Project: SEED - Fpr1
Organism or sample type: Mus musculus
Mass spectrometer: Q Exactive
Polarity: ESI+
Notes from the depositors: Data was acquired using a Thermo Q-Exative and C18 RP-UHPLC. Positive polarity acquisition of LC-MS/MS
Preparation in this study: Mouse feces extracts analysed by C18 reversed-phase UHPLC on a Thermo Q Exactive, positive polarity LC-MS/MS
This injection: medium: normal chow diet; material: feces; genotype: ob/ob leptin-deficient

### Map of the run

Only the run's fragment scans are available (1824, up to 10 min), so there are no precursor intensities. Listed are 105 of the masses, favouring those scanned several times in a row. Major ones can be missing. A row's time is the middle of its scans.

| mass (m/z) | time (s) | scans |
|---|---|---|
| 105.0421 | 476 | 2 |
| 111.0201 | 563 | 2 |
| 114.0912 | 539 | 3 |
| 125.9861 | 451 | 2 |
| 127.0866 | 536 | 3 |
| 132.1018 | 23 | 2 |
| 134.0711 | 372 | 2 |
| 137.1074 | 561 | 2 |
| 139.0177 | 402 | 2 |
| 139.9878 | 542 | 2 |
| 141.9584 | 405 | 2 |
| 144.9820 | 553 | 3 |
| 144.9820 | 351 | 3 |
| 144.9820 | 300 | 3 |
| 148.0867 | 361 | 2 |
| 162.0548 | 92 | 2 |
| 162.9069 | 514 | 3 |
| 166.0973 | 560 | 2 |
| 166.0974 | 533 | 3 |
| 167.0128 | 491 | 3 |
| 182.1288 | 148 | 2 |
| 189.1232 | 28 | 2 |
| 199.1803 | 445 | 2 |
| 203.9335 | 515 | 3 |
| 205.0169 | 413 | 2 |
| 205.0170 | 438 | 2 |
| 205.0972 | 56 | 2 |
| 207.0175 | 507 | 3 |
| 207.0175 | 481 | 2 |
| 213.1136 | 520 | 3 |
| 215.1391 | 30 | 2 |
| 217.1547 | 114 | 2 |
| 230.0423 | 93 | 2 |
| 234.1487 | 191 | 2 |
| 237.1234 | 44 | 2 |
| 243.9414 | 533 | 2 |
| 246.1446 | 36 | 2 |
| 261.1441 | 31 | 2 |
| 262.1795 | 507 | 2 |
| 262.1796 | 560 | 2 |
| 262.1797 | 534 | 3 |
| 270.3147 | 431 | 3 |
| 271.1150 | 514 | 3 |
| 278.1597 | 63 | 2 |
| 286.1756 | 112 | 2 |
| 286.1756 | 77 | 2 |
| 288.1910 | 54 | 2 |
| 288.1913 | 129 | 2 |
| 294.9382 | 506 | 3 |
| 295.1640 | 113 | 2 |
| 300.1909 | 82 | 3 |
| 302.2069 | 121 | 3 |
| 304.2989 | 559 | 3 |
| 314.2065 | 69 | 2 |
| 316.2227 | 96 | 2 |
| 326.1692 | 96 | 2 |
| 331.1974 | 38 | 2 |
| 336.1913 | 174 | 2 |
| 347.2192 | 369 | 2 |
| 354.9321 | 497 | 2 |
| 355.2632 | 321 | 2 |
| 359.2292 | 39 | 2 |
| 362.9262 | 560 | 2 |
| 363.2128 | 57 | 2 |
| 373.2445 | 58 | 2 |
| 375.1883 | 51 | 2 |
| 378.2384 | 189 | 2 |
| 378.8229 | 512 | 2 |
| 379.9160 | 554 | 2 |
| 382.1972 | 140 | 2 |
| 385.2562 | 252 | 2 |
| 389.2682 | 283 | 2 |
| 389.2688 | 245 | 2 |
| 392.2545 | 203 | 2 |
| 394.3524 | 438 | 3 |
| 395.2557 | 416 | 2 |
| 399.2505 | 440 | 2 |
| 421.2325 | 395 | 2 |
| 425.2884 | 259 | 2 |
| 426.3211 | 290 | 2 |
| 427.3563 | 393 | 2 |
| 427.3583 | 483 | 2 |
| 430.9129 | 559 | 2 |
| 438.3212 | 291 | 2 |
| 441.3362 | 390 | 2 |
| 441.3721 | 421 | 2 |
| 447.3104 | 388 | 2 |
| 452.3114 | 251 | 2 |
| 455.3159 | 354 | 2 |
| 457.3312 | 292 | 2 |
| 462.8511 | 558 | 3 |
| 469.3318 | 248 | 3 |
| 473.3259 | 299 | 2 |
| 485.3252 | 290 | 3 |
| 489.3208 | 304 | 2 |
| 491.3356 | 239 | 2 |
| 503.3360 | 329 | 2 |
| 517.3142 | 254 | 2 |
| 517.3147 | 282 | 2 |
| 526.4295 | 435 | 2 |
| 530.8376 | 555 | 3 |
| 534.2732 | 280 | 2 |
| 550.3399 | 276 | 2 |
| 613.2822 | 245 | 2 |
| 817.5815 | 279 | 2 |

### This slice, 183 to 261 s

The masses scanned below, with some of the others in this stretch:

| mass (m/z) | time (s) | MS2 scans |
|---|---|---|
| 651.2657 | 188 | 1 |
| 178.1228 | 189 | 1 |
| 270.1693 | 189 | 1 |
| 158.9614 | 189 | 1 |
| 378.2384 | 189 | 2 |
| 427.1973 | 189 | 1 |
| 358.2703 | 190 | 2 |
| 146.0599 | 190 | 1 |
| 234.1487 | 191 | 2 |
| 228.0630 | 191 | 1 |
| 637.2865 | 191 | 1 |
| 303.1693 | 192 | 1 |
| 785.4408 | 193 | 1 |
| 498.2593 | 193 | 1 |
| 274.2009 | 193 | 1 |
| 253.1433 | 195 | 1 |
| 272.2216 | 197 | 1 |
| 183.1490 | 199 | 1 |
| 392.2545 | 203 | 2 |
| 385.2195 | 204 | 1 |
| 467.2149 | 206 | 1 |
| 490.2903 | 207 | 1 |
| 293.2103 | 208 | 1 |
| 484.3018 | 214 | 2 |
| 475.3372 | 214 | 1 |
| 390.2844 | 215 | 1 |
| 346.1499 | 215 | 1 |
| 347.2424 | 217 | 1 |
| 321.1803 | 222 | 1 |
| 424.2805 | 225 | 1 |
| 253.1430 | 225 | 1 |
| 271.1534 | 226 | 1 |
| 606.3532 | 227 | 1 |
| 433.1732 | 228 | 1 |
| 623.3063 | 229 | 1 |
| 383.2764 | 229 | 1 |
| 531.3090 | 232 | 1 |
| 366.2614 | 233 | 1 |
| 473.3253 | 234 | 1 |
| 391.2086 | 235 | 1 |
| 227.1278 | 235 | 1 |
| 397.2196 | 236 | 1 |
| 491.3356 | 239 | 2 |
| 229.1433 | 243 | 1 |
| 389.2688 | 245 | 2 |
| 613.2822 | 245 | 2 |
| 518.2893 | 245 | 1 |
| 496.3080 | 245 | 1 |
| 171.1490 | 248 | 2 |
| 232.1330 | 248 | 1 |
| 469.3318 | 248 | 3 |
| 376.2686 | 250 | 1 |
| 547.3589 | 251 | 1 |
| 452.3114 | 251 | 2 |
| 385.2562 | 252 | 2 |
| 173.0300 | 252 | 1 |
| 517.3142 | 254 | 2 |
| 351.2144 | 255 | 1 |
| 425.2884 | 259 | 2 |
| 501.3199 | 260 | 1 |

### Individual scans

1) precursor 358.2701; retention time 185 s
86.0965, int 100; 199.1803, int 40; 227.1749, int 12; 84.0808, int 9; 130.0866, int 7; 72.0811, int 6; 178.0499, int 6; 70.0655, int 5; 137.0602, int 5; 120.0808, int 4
Ion C18H36N3O4+, likely [M+H]+ of C18H35N3O4; structure open.
Annotated peaks: 227.1749 C12H23N2O2+; 199.1803 C11H23N2O+; 178.0499 C9H8NO3+; 137.0602 C8H9O2+; 130.0866 C6H12NO2+; 120.0808 C8H10N+; 86.0965 C5H12N+; 84.0808 C5H10N+; 72.0811 C4H10N+; 70.0655 C4H8N+
Possible structures for C18H35N3O4 [M+H]+ (probability): Leu-leu-leu, CC(C)CC(N)C(=O)NC(CC(C)C)C(=O)NC(CC(C)C)C(=O)O, p=15%; Ile-Ile-Ile, CCC(C)C(N)C(=O)NC(C(=O)NC(C(=O)O)C(C)CC)C(C)CC, p=4%; other, p=81%

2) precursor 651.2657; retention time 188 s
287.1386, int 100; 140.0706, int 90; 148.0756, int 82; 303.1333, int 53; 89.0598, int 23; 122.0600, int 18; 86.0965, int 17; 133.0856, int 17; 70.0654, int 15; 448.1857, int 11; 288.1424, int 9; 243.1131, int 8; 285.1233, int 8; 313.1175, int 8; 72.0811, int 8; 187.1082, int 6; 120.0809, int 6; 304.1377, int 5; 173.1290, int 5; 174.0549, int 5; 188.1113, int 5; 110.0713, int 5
Ion formula probably C33H39N4O10+.
Annotated peaks: 448.1857 C25H26N3O5+; 313.1175 C17H17N2O4+; 303.1333 C16H19N2O4+; 287.1386 C16H19N2O3+; 285.1233 C16H17N2O3+; 243.1131 C14H15N2O2+; 187.1082 C8H15N2O3+; 174.0549 C10H8NO2+; 173.1290 C8H17N2O2+; 148.0756 C9H10NO+; 140.0706 C7H10NO2+; 133.0856 C6H13O3+; 122.0600 C7H8NO+; 120.0809 C8H10N+; 110.0713 C5H8N3+; 89.0598 C4H9O2+; 86.0965 C5H12N+; 72.0811 C4H10N+; 70.0654 C4H8N+

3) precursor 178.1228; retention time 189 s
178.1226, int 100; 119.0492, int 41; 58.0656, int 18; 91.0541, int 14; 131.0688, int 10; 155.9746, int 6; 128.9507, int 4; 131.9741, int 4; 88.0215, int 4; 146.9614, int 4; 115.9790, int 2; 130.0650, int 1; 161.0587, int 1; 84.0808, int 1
Composition C11H16NO+; not identified further. A better scan would help confirm this.
Annotated peaks: 178.1226 C11H16NO+ (precursor); 119.0492 C8H7O+ (loss of C3H9N); 91.0541 C7H7+ (loss of C4H9NO); 58.0656 C3H8N+
Possible structures for C11H16NO [M]+ (probability): (2-formylphenyl)methyl-trimethylazanium, C[N+](C)(C)Cc1ccccc1C=O, p=25%; trimethyl(phenacyl)azanium, C[N+](C)(C)CC(=O)c1ccccc1, p=15%; (3-formylphenyl)methyl-trimethylazanium, C[N+](C)(C)Cc1cccc(C=O)c1, p=9%; (4-formylphenyl)methyl-trimethylazanium, C[N+](C)(C)Cc1ccc(C=O)cc1, p=6%; other, p=45%

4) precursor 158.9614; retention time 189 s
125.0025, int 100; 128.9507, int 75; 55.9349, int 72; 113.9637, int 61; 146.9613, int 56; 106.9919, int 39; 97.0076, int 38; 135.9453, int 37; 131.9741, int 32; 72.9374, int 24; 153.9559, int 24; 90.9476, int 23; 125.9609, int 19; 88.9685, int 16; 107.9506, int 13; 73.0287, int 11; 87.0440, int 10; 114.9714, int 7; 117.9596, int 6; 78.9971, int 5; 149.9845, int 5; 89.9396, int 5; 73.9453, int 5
Likely salt cluster ion.

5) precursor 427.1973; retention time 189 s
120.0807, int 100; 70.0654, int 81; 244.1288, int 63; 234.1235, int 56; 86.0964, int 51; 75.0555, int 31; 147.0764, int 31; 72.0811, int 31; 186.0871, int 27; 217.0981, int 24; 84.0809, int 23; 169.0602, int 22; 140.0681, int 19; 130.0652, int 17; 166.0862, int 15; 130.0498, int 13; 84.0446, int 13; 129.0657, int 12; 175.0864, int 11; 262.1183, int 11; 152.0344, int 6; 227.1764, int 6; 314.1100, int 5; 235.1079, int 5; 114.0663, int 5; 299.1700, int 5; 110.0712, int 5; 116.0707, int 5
Ion C22H27N4O5+, likely [M+H]+ of C22H26N4O5; structure open.
Annotated peaks: 262.1183 C13H16N3O3+; 244.1288 C10H18N3O4+; 235.1079 C12H15N2O3+; 234.1235 C12H16N3O2+; 217.0981 C12H13N2O2+; 186.0871 C7H12N3O3+; 175.0864 C10H11N2O+; 169.0602 C7H9N2O3+; 166.0862 C9H12NO2+; 152.0344 C7H6NO3+; 147.0764 C5H11N2O3+; 130.0652 C9H8N+; 130.0498 C5H8NO3+; 129.0657 C5H9N2O2+; 120.0807 C8H10N+; 116.0707 C5H10NO2+; 114.0663 C4H8N3O+; 110.0712 C5H8N3+; 86.0964 C5H12N+; 84.0809 C5H10N+; 84.0446 C4H6NO+; 75.0555 C2H7N2O+; 72.0811 C4H10N+; 70.0654 C4H8N+
Possible structures for C22H26N4O5 [M+H]+ (probability): Asn-Phe-Phe, NC(=O)CC(N)C(=O)NC(Cc1ccccc1)C(=O)NC(Cc1ccccc1)C(=O)O, p=32%; Phe-Asn-Phe, NC(=O)CC(NC(=O)C(N)Cc1ccccc1)C(=O)NC(Cc1ccccc1)C(=O)O, p=9%; other, p=59%

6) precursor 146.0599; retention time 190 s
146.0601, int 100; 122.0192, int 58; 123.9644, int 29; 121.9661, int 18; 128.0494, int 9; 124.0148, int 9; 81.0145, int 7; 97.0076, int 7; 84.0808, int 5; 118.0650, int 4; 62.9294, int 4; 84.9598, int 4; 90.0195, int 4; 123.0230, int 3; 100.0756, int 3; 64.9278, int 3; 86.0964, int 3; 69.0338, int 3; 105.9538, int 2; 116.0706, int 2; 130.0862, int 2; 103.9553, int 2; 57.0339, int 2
Ion formula probably C9H8NO+.

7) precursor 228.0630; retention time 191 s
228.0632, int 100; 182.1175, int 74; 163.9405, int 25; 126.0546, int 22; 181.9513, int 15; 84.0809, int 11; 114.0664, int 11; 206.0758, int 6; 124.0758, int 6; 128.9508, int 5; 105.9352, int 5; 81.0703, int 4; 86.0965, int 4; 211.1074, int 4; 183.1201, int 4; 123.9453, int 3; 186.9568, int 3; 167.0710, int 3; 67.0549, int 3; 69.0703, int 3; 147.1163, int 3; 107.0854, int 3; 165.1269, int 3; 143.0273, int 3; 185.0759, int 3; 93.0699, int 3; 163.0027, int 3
Likely inorganic or metal-containing ion. A better scan would help confirm this.

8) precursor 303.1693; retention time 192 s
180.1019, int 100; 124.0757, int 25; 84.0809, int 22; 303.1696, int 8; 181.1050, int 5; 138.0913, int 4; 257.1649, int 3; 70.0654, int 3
Ion formula probably C17H23N2O3+.
Annotated peaks: 303.1696 C17H23N2O3+ (precursor); 180.1019 C10H14NO2+; 124.0757 C7H10NO+; 84.0809 C5H10N+

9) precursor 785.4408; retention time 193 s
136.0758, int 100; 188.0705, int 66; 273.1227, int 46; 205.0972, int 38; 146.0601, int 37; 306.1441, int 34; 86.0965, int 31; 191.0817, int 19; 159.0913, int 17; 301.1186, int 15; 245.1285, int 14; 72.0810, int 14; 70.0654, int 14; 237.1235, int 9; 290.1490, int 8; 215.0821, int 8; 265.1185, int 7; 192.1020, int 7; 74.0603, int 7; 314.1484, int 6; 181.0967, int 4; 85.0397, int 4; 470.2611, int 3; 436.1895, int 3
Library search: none. Formula: undetermined. By mass alone: 159.0913 C10H11N2+, 136.0758 C8H10NO+, 86.0965 C5H12N+, 74.0603 C3H8NO+, 72.0810 C4H10N+, 70.0654 C4H8N+. Possible markers: 159.0913 (tryptophan immonium), 136.0758 (tyrosine immonium), 86.0965 (leucine or isoleucine immonium).

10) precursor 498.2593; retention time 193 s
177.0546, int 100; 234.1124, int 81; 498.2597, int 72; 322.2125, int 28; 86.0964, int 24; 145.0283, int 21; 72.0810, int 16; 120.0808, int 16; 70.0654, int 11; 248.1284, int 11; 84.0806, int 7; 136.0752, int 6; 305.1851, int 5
Ion C27H36N3O6+, likely [M+H]+ of C27H35N3O6; structure open.
Annotated peaks: 498.2597 C27H36N3O6+ (precursor); 322.2125 C17H28N3O3+; 305.1851 C17H25N2O3+; 248.1284 C14H18NO3+; 234.1124 C13H16NO3+; 177.0546 C10H9O3+; 145.0283 C9H5O2+; 136.0752 C8H10NO+; 120.0808 C8H10N+; 86.0964 C5H12N+; 84.0806 C5H10N+; 72.0810 C4H10N+; 70.0654 C4H8N+
Possible structures for C27H35N3O6 [M+H]+ (probability): Di-feruloyl-spermidine, COc1cc(C=CC(=O)NCCCCNCCCNC(=O)C=Cc2ccc(O)c(OC)c2)ccc1O, p=12%; COc1cc(C=CC(=O)NCCCN(CCCCN)C(=O)C=Cc2ccc(O)c(OC)c2)ccc1O, p=5%; COc1cc(C=CC(=O)NCCCCN(CCCN)C(=O)C=Cc2ccc(O)c(OC)c2)ccc1O, p=4%; other, p=79%

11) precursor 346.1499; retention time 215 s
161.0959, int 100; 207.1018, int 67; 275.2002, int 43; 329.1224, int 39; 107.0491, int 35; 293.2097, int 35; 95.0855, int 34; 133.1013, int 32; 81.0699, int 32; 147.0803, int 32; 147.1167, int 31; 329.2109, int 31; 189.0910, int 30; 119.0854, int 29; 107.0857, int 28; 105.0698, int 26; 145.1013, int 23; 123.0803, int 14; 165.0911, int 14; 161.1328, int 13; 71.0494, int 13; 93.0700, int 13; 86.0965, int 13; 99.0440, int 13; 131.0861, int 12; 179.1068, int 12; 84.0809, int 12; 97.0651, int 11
Ion C15H24NO8+, likely [M+NH4]+ of C15H20O8; structure open.
Annotated peaks: 329.1224 C15H21O8+ (loss of NH3); 207.1018 C12H15O3+; 189.0910 C12H13O2+; 179.1068 C11H15O2+; 165.0911 C10H13O2+; 161.1328 C12H17+; 161.0959 C11H13O+; 147.1167 C11H15+; 147.0803 C10H11O+; 145.1013 C11H13+; 133.1013 C10H13+; 131.0861 C10H11+; 123.0803 C8H11O+; 119.0854 C9H11+; 107.0857 C8H11+; 107.0491 C7H7O+; 105.0698 C8H9+; 99.0440 C5H7O2+; 97.0651 C6H9O+; 95.0855 C7H11+; 93.0700 C7H9+; 81.0699 C6H9+; 71.0494 C4H7O+
Possible structures for C15H20O8 [M+NH4]+ (probability): CC(=CC=CCC(C)C(CC(=O)O)OC(=O)CC(=O)O)C(=O)O (in silico), p=10%; other, p=90%

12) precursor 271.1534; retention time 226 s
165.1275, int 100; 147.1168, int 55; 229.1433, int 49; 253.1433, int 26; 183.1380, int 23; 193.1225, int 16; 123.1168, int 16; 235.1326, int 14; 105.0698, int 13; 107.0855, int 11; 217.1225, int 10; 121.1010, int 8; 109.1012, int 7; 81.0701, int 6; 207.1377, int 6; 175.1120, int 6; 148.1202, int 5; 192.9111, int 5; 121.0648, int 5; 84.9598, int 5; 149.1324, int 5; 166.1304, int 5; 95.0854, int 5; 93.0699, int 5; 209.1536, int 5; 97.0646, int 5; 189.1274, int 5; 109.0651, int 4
Composition C14H23O5+; not identified further.
Annotated peaks: 253.1433 C14H21O4+ (loss of H2O); 235.1326 C14H19O3+ (loss of 2 H2O); 229.1433 C12H21O4+ (loss of C2H2O); 217.1225 C14H17O2+ (loss of 3 H2O); 209.1536 C13H21O2+ (loss of CH2O3); 207.1377 C13H19O2+ (loss of CH2O2 + H2O); 193.1225 C12H17O2+ (loss of C2H6O3); 189.1274 C13H17O+; 183.1380 C11H19O2+ (loss of C3H4O3); 175.1120 C12H15O+; 165.1275 C11H17O+; 149.1324 C11H17+; 147.1168 C11H15+; 123.1168 C9H15+; 121.1010 C9H13+; 121.0648 C8H9O+; 109.1012 C8H13+; 109.0651 C7H9O+; 107.0855 C8H11+; 105.0698 C8H9+; 97.0646 C6H9O+; 95.0854 C7H11+; 93.0699 C7H9+; 81.0701 C6H9+

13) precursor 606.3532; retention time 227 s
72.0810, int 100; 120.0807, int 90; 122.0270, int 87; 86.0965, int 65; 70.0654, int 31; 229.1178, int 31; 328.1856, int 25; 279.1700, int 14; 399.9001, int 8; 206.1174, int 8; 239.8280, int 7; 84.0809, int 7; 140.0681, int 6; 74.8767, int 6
Ion C30H48N5O8+, likely [M+H]+ of C30H47N5O8; structure open. Class: Polypeptides.
Annotated peaks: 328.1856 C15H26N3O5+; 279.1700 C15H23N2O3+; 229.1178 C10H17N2O4+; 206.1174 C12H16NO2+; 120.0807 C8H10N+; 86.0965 C5H12N+; 84.0809 C5H10N+; 72.0810 C4H10N+; 70.0654 C4H8N+

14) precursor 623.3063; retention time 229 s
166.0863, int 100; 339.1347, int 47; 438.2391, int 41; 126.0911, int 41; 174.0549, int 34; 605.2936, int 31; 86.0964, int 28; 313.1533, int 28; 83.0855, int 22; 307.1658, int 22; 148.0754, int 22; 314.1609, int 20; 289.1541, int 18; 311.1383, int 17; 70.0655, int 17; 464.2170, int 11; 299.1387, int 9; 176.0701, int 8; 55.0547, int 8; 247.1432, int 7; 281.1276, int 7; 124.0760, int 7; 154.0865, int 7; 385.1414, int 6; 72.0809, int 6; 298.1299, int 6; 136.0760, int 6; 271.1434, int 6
Ion C33H43N4O8+, likely [M+H]+ of C33H42N4O8; structure open. Class: Tetrapyrroles and derivatives.
Annotated peaks: 464.2170 C26H30N3O5+; 438.2391 C25H32N3O4+; 339.1347 C19H19N2O4+; 314.1609 C15H24NO6+; 313.1533 C18H21N2O3+; 311.1383 C18H19N2O3+; 307.1658 C16H23N2O4+; 299.1387 C17H19N2O3+; 289.1541 C16H21N2O3+; 281.1276 C17H17N2O2+; 271.1434 C16H19N2O2+; 247.1432 C14H19N2O2+; 176.0701 C10H10NO2+; 174.0549 C10H8NO2+; 166.0863 C9H12NO2+; 154.0865 C8H12NO2+; 148.0754 C9H10NO+; 136.0760 C8H10NO+; 126.0911 C7H12NO+; 124.0760 C7H10NO+; 86.0964 C5H12N+; 83.0855 C6H11+; 72.0809 C4H10N+; 70.0655 C4H8N+; 55.0547 C4H7+

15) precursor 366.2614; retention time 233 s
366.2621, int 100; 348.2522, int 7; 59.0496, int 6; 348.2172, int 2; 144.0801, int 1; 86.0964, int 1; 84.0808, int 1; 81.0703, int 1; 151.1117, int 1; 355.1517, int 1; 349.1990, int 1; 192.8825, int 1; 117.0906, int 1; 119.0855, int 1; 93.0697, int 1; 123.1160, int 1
Ion C19H37NNaO4+, likely [M+Na]+ of C19H37NO4; structure open. Another ion of the same compound would help confirm this.
Annotated peaks: 366.2621 C19H37NNaO4+ (precursor); 348.2522 C19H35NNaO3+ (loss of H2O); 151.1117 C10H15O+; 144.0801 C10H10N+; 123.1160 C9H15+; 119.0855 C9H11+; 117.0906 C6H13O2+; 93.0697 C7H9+; 86.0964 C5H12N+; 84.0808 C5H10N+; 81.0703 C6H9+; 59.0496 C3H7O+

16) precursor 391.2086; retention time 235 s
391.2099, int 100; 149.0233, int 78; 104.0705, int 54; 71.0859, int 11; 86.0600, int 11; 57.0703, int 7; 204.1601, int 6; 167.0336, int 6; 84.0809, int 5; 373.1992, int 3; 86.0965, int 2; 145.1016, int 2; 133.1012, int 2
Ion C20H32NaO6+, likely [M+Na]+ of C20H32O6; structure open.
Annotated peaks: 391.2099 C20H32NaO6+ (precursor); 167.0336 C8H7O4+; 149.0233 C8H5O3+; 71.0859 C5H11+; 57.0703 C4H9+

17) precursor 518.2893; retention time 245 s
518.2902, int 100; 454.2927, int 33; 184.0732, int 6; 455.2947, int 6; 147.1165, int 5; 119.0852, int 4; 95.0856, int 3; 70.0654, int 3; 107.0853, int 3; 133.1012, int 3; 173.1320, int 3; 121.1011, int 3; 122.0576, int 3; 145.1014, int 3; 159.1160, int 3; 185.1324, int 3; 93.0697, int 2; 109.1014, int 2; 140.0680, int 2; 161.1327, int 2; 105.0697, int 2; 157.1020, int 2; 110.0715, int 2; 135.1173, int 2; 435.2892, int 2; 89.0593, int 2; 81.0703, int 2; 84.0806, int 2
[M+Na]+ of C27H45NO5S; best candidate, uncertain: CC(CCC(=O)NCCS(C)=O)C1CCC2C3C(=O)CC4CC(O)CCC4(C)C3CC(O)C12C. Class: Steroids and steroid derivatives. Another ion of the same compound would help confirm this.
Annotated peaks: 518.2902 C27H45NNaO5S+ (precursor); 454.2927 C26H41NNaO4+ (loss of CH4OS); 435.2892 C24H44NaO3S+ (loss of C3HNO2); 185.1324 C14H17+; 173.1320 C13H17+; 161.1327 C12H17+; 159.1160 C12H15+; 157.1020 C12H13+; 147.1165 C11H15+; 145.1014 C11H13+; 140.0680 C5H11NNaO2+; 135.1173 C10H15+; 133.1012 C10H13+; 122.0576 C5H9NNaO+; 121.1011 C9H13+; 119.0852 C9H11+; 109.1014 C8H13+; 107.0853 C8H11+; 105.0697 C8H9+; 95.0856 C7H11+; 93.0697 C7H9+; 84.0806 C5H10N+; 81.0703 C6H9+; 70.0654 C4H8N+

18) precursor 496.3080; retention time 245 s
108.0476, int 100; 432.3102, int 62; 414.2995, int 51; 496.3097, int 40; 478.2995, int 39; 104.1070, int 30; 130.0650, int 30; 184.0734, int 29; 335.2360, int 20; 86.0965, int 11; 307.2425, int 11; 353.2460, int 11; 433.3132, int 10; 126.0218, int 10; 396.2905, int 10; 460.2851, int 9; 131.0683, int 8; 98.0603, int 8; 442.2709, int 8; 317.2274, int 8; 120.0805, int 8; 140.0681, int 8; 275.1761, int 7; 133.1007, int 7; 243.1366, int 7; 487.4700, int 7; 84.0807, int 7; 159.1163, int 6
Appears at about the same time as scan 17, and together they fit one molecule, C27H45NO5S, as [M+Na]+ there and [M+H]+ here. So this ion is probably C27H46NO5S+.
Annotated peaks: 496.3097 C27H46NO5S+ (precursor); 478.2995 C27H44NO4S+ (loss of H2O); 432.3102 C26H42NO4+ (loss of CH4OS); 414.2995 C26H40NO3+; 396.2905 C26H38NO2+; 353.2460 C24H33O2+; 335.2360 C24H31O+; 317.2274 C24H29+; 159.1163 C12H15+; 133.1007 C10H13+; 130.0650 C9H8N+; 126.0218 C2H8NO3S+; 120.0805 C8H10N+; 108.0476 C3H10NOS+; 104.1070 C5H14NO+; 98.0603 C5H8NO+; 86.0965 C5H12N+; 84.0807 C5H10N+

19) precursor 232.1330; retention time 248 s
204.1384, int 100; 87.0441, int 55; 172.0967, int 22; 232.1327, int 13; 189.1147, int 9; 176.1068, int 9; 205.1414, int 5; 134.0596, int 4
Composition C14H18NO2+; not identified further.
Annotated peaks: 232.1327 C14H18NO2+ (precursor); 204.1384 C13H18NO+ (loss of CO); 176.1068 C11H14NO+ (loss of C3H4O); 134.0596 C8H8NO+ (loss of C6H10O); 87.0441 C4H7O2+

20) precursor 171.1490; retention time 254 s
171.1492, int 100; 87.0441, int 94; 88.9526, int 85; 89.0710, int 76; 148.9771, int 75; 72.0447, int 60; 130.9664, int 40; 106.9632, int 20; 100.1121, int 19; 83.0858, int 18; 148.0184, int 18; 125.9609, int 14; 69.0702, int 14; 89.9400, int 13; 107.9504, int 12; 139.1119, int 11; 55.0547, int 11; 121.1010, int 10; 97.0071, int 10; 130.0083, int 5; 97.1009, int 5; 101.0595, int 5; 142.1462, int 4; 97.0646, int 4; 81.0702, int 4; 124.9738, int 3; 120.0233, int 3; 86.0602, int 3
Ion C9H19N2O+, likely [M+H]+ of C9H18N2O; structure open. Some main peaks are unassigned, so the spectrum may be mixed.

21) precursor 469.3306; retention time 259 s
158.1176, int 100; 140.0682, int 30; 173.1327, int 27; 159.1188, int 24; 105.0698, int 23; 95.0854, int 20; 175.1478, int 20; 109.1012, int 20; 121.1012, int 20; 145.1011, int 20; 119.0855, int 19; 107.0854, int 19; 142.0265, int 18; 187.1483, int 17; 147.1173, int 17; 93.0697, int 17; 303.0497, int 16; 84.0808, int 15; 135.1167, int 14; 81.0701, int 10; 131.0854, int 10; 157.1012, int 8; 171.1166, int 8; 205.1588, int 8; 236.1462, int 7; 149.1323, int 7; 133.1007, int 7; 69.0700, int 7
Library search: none. Formula: undetermined. By mass alone: 173.1327 C13H17+, 171.1166 C13H15+, 158.1176 C8H16NO2+, 157.1012 C12H13+, 149.1323 C11H17+, 147.1173 C11H15+, 145.1011 C11H13+, 135.1167 C10H15+, 133.1007 C10H13+, 131.0854 C10H11+, 121.1012 C9H13+, 119.0855 C9H11+, 109.1012 C8H13+, 107.0854 C8H11+, 105.0698 C8H9+, 95.0854 C7H11+, 93.0697 C7H9+, 84.0808 C5H10N+, 81.0701 C6H9+, 69.0700 C5H9+. Possible markers: 84.0808 (lysine or pipecolate immonium).

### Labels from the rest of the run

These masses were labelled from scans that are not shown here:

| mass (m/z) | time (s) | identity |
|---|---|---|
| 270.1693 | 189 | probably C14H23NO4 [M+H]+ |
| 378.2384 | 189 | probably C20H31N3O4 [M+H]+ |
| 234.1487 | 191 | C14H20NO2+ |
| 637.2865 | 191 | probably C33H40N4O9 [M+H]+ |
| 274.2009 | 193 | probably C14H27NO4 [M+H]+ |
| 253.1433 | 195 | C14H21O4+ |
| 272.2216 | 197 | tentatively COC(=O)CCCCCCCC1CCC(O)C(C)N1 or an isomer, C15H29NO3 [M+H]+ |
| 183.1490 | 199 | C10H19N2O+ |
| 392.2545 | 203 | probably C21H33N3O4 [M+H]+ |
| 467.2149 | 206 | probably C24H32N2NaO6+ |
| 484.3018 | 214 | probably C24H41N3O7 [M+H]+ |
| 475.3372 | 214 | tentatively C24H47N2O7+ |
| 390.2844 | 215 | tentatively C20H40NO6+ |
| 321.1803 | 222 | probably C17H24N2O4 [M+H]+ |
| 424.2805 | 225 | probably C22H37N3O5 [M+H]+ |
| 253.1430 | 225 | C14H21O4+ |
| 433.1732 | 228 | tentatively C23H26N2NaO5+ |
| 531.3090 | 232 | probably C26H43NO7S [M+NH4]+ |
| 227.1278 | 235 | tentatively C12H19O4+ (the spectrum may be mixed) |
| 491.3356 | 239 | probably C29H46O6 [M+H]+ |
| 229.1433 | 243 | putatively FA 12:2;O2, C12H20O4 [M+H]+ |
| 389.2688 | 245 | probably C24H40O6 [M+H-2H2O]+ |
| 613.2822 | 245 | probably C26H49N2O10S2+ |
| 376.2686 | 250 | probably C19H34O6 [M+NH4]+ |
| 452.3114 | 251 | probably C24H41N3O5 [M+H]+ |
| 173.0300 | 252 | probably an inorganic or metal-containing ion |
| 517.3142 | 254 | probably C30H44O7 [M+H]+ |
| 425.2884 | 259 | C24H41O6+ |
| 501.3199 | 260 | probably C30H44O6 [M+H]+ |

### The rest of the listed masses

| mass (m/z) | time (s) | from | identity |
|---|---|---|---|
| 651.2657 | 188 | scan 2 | tentatively C33H39N4O10+ |
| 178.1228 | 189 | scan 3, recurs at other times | probably C11H16NO+ (perhaps background, or a peak's tail) |
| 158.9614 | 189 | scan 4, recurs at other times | probably a salt cluster ion (perhaps background, or a peak's tail) |
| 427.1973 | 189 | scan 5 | probably C22H26N4O5 [M+H]+ |
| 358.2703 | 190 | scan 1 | probably C18H35N3O4 [M+H]+ |
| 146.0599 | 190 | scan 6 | tentatively C9H8NO+ |
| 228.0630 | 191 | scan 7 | probably an inorganic or metal-containing ion |
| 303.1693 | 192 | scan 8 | tentatively C17H23N2O3+ |
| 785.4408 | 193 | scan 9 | not assigned |
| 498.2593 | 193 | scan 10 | probably C27H35N3O6 [M+H]+ |
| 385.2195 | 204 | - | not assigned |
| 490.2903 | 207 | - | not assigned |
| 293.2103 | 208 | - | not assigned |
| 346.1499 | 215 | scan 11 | probably C15H20O8 [M+NH4]+ |
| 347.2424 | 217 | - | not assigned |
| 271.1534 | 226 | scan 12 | C14H23O5+ |
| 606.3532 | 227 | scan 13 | probably C30H47N5O8 [M+H]+ |
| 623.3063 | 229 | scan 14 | probably C33H42N4O8 [M+H]+ |
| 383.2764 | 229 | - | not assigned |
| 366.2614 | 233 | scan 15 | probably C19H37NO4 [M+Na]+ |
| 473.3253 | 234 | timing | probably [M+H-H2O]+ of the molecule that gives 491.3356 (C29H46O6) |
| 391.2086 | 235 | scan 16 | probably C20H32O6 [M+Na]+ |
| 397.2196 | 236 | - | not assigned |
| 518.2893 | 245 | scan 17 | tentatively CC(CCC(=O)NCCS(C)=O)C1CCC2C3C(=O)CC4CC(O)CCC4(C)C3CC(O)C12C, C27H45NO5S [M+Na]+ |
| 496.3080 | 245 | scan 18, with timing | probably [M+H]+ of the molecule that gives 518.2893 (C27H45NO5S) |
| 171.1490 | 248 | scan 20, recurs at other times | probably C9H18N2O [M+H]+ (the spectrum may be mixed) (perhaps background, or a peak's tail) |
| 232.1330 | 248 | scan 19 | C14H18NO2+ |
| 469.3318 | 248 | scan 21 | not assigned |
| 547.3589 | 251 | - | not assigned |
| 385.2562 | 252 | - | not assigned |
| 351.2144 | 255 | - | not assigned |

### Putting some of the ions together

- At 239 s, 2 masses probably come from one molecule, C29H46O6: 491.3356 [M+H]+ and 473.3253 [M+H-H2O]+.
- At 245 s, 2 masses probably come from one molecule, tentatively CC(CCC(=O)NCCS(C)=O)C1CCC2C3C(=O)CC4CC(O)CCC4(C)C3CC(O)C12C (C27H45NO5S): 518.2893 [M+Na]+ and 496.3080 [M+H]+.